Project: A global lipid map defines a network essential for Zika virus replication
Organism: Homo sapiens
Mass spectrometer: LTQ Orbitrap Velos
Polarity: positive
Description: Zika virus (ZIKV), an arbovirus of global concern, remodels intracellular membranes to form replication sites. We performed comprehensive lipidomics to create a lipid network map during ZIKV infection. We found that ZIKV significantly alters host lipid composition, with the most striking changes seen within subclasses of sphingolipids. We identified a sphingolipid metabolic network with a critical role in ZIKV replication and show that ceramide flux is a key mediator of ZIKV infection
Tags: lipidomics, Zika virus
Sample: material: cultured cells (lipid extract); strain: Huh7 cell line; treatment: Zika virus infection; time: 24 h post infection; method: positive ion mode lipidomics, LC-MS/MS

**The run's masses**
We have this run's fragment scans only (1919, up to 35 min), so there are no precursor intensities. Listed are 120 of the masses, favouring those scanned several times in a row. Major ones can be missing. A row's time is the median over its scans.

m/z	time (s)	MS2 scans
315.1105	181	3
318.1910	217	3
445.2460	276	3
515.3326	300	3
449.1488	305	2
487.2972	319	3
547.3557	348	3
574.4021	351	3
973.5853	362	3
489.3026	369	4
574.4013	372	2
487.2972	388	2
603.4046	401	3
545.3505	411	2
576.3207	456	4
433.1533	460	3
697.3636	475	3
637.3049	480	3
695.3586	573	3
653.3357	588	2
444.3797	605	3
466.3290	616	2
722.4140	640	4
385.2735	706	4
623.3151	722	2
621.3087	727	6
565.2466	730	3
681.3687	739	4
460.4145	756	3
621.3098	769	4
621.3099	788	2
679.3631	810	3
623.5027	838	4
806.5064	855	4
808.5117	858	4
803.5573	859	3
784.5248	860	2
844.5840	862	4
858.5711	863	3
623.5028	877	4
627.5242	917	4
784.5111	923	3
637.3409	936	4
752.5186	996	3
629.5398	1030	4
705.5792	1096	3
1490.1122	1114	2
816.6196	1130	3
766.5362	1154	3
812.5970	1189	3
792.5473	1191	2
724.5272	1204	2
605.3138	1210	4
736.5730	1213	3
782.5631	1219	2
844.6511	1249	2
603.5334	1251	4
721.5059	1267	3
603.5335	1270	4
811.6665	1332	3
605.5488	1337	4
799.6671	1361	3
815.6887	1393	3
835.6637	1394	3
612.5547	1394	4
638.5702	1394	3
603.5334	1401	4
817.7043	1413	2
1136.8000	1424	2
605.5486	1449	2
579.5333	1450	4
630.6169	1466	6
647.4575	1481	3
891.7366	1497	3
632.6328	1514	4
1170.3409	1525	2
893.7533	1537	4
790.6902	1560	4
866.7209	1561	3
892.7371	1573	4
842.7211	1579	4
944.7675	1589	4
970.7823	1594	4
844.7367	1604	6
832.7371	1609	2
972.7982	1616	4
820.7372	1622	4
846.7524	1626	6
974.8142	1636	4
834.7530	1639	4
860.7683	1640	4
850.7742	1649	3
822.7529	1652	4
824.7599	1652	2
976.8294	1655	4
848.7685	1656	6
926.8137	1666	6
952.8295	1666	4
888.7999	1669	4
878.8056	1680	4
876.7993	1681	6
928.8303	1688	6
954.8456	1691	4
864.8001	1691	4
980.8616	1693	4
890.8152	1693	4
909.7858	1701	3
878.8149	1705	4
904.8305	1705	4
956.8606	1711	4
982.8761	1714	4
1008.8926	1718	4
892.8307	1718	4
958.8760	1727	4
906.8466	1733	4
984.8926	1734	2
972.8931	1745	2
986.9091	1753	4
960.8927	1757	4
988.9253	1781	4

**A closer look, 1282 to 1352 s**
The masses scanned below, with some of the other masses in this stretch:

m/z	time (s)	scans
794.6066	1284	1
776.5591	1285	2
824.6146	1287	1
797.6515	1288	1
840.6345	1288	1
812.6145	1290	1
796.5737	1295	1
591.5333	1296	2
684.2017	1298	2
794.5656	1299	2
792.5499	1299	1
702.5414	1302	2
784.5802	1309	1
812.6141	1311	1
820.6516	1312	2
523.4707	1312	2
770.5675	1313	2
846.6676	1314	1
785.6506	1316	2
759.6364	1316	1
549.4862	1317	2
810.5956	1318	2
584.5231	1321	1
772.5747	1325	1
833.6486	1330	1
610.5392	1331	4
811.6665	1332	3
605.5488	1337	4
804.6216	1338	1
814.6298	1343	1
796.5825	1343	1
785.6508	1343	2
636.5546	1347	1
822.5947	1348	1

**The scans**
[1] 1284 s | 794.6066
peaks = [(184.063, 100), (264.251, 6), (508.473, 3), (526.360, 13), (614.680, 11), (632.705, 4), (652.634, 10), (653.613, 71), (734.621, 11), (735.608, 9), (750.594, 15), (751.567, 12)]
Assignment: Tentative composition C46H85NO7P+. A better scan would help confirm this.

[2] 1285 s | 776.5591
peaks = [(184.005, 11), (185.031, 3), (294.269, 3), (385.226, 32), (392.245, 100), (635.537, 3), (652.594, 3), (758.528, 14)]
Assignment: Composition C45H79NO7P+; not identified further. A better scan would help confirm this.

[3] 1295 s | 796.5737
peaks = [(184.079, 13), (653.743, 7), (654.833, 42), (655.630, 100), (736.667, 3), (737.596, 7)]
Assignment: Composition C45H81NO8P+; not identified further. What was isolated is the M+2 isotope of that ion.

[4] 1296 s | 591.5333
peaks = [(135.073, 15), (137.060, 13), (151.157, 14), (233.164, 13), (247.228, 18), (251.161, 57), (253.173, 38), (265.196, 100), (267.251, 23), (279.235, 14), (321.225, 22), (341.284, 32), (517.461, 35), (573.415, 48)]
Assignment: Tentative composition C38H71O4+.

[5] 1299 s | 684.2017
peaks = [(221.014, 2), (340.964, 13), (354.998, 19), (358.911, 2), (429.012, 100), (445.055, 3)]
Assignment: Reads as siloxane background ion. A better scan would help confirm this. (p = 0.93)

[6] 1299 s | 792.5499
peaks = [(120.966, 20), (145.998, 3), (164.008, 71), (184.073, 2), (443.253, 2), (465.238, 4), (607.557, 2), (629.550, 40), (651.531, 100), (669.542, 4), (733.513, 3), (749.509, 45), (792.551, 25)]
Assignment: Ion C43H80NNaO8P+, likely [M+Na]+ of C43H80NO8P; structure open. (p = 0.81). Likely class: Glycerophospholipids.
Fragment ions:
- 164.008: C2H8NNaO4P+
- 465.238: C23H39NaO6P+
- 651.531: C41H72NaO4+ loss of C2H8NO4P
- 749.509: C41H75NaO8P+ loss of C2H5N
- 792.551: precursor

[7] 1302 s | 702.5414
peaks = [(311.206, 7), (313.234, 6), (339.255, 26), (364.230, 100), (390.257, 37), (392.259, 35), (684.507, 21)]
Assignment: Ion C39H77NO7P+, likely [M+H]+ of C39H76NO7P; structure open. (p = 0.92). Likely class: Glycerophospholipids. A better scan would help confirm this.
Fragment ions:
- 339.255: C23H33NO+•
- 684.507: C39H73O7P+•

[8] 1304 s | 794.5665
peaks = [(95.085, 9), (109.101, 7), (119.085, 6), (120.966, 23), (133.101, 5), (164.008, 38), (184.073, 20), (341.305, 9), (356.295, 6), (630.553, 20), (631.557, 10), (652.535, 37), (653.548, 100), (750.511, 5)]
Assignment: Tentative composition C45H81NO8P+. A better scan would help confirm this.

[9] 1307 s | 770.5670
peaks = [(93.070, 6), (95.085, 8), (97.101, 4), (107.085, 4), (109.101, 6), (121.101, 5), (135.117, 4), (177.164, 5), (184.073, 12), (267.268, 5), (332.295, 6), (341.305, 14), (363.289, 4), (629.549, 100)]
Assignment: Composition C43H81NO8P+; not identified further. (p = 1.00). Likely class: Glycerophospholipids.
Fragment ions:
- 93.070: C7H9+
- 95.085: C7H11+
- 107.085: C8H11+
- 109.101: C8H13+
- 121.101: C9H13+
- 177.164: C13H21+
- 184.073: C5H15NO4P+
- 267.268: C18H35O+
- 332.295: C22H38NO+
- 341.305: C21H41O3+
- 629.549: C41H73O4+ loss of C2H8NO4P

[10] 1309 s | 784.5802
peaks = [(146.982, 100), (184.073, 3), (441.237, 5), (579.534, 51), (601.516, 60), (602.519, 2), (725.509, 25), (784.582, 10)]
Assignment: Tentative composition C42H84NNaO8P+. (p = 0.63). Likely class: Glycerophospholipids.
Fragment ions:
- 146.982: C2H5NaO4P+
- 441.237: C21H39NaO6P+
- 725.509: C39H75NaO8P+ loss of C3H9N
- 784.582: precursor

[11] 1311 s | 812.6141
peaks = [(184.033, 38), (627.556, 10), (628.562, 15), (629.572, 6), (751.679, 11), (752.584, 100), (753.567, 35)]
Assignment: Tentative composition C46H87NO8P+. Much of the strong signal is not assigned to this ion.

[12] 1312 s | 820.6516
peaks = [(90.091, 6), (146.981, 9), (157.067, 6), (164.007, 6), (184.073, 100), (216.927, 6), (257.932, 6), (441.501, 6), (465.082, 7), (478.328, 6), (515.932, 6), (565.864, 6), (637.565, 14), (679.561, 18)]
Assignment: Fragments with one fitting formula: 90.091 C4H12NO+.

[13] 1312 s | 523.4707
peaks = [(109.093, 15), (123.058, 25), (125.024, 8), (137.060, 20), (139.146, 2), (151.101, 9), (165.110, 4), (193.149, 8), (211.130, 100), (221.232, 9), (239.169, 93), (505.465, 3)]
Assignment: Composition C33H63O4+; not identified further. A better scan would help confirm this.

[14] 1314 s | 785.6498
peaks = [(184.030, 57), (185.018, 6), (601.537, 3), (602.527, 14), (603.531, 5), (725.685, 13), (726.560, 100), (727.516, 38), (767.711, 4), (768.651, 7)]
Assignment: Composition C45H90N2O6P+; not identified further. A better scan would help confirm this.

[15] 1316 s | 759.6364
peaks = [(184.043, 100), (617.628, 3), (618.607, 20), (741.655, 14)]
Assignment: Probably SM 38:1;O2, C43H87N2O6P, as [M+H]+. A better scan would help confirm this. (p = 0.84)

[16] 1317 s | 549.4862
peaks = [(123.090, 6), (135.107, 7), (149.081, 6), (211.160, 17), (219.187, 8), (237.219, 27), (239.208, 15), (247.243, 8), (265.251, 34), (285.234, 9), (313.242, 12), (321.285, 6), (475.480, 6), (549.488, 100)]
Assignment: Composition C35H65O4+; not identified further. A better scan would help confirm this.

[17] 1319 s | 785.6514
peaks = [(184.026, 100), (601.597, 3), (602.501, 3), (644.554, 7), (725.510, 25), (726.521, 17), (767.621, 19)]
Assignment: Tentative composition C45H90N2O6P+. A better scan would help confirm this.

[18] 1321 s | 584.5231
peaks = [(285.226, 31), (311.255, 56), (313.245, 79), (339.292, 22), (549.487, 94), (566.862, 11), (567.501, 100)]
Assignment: Composition C35H70NO5+; not identified further. A better scan would help confirm this.

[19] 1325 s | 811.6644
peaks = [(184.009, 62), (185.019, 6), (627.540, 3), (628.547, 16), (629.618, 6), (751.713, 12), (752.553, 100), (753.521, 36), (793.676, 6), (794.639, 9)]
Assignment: Tentative composition C47H92N2O6P+. A better scan would help confirm this. Much of the strong signal is not assigned to this ion.

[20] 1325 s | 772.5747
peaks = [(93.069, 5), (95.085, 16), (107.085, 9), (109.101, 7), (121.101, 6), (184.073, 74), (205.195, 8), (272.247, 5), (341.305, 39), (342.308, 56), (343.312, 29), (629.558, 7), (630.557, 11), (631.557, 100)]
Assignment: Tentative composition C43H81NO8P+. What was isolated is the M+2 isotope of that ion. (p = 0.70)

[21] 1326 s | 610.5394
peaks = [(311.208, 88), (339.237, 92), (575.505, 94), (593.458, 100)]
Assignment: Tentative composition C37H72NO5+.

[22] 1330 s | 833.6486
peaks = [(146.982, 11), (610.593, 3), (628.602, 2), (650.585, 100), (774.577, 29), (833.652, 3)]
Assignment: Ion C47H91N2NaO6P+, likely [M+Na]+ of C47H91N2O6P; structure open. (p = 0.82). Likely class: Sphingolipids.
Fragment ions:
- 146.982: C2H5NaO4P+
- 774.577: C44H82NNaO6P+ loss of C3H9N
- 833.652: precursor

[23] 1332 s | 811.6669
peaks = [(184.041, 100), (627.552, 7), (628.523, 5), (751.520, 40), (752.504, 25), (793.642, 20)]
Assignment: Appears at about the same time as scan 22, and together they fit one molecule, C47H91N2O6P, as [M+Na]+ there and [M+H]+ here. The ion is then C47H92N2O6P+.

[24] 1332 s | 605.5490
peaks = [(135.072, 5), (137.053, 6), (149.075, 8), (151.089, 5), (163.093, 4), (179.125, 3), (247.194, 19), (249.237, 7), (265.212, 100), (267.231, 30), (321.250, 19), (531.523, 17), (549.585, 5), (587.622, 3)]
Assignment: Composition C39H73O4+; not identified further. A better scan would help confirm this.

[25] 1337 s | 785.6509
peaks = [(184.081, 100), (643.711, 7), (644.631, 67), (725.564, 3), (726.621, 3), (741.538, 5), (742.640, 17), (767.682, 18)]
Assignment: Tentative composition C45H90N2O6P+. A better scan would help confirm this.

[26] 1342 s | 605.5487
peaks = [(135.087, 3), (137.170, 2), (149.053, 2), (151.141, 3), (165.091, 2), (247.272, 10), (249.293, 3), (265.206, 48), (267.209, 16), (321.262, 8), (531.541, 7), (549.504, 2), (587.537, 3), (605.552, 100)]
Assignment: Tentative composition C39H73O4+. A better scan would help confirm this.

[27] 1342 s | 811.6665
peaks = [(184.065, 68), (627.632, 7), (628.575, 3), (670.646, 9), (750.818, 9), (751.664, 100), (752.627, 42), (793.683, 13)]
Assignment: This mass peaks at the same time as that of scan 22, and together they fit one molecule, C47H91N2O6P, as [M+Na]+ there and [M+H]+ here. So this ion is probably C47H92N2O6P+.

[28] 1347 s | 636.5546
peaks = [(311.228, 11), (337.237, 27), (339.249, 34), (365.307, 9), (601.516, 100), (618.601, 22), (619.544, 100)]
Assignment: Tentative composition C39H74NO5+. Much of the strong signal is not assigned to this ion.

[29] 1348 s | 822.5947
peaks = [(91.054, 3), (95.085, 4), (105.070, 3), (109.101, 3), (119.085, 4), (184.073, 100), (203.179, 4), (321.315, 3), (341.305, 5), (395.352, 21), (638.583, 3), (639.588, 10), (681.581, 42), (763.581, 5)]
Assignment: Tentative composition C47H85NO8P+. (p = 0.80). Likely class: Glycerophospholipids.
Fragment ions:
- 95.085: C7H11+
- 184.073: C5H15NO4P+
- 341.305: C21H41O3+
- 395.352: C25H47O3+
- 681.581: C45H77O4+ loss of C2H8NO4P

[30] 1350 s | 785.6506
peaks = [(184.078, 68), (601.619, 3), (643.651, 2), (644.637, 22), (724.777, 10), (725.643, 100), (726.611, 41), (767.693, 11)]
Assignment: Composition C45H90N2O6P+; not identified further.

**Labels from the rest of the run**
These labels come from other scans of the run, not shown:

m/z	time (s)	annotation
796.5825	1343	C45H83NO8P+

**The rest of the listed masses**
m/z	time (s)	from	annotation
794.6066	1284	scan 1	tentatively C46H85NO7P+
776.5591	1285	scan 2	probably C45H79NO7P+
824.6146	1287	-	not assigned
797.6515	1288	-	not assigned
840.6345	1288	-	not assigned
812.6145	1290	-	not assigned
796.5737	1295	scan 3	perhaps an isotope peak of C45H81NO8P+
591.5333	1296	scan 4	tentatively C38H71O4+
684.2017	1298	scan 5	probably a siloxane background ion
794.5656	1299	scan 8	tentatively C45H81NO8P+
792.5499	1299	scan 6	probably C43H80NO8P [M+Na]+
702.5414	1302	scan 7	probably C39H76NO7P [M+H]+
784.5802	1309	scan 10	tentatively C42H84NNaO8P+
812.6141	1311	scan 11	tentatively C46H87NO8P+ (the spectrum may be mixed)
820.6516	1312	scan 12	not assigned
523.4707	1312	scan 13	probably C33H63O4+
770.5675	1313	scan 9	C43H81NO8P+
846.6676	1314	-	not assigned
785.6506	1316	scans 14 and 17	probably C45H90N2O6P+
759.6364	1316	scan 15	likely SM 38:1;O2, C43H87N2O6P [M+H]+
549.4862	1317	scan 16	probably C35H65O4+
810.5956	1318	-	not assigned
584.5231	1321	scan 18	probably C35H70NO5+
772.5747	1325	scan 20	perhaps an isotope peak of C43H81NO8P+
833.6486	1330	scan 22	probably C47H91N2O6P [M+Na]+
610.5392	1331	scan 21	tentatively C37H72NO5+
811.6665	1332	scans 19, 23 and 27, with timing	probably [M+H]+ of the molecule that gives 833.6486 (C47H91N2O6P)
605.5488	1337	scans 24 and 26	probably C39H73O4+
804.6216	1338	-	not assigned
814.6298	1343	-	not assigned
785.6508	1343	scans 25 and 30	tentatively C45H90N2O6P+
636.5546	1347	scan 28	tentatively C39H74NO5+ (the spectrum may be mixed)
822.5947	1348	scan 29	tentatively C47H85NO8P+

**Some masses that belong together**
- At 1330 s, 2 masses probably come from one molecule, C47H91N2O6P: 833.6486 [M+Na]+ and 811.6665 [M+H]+.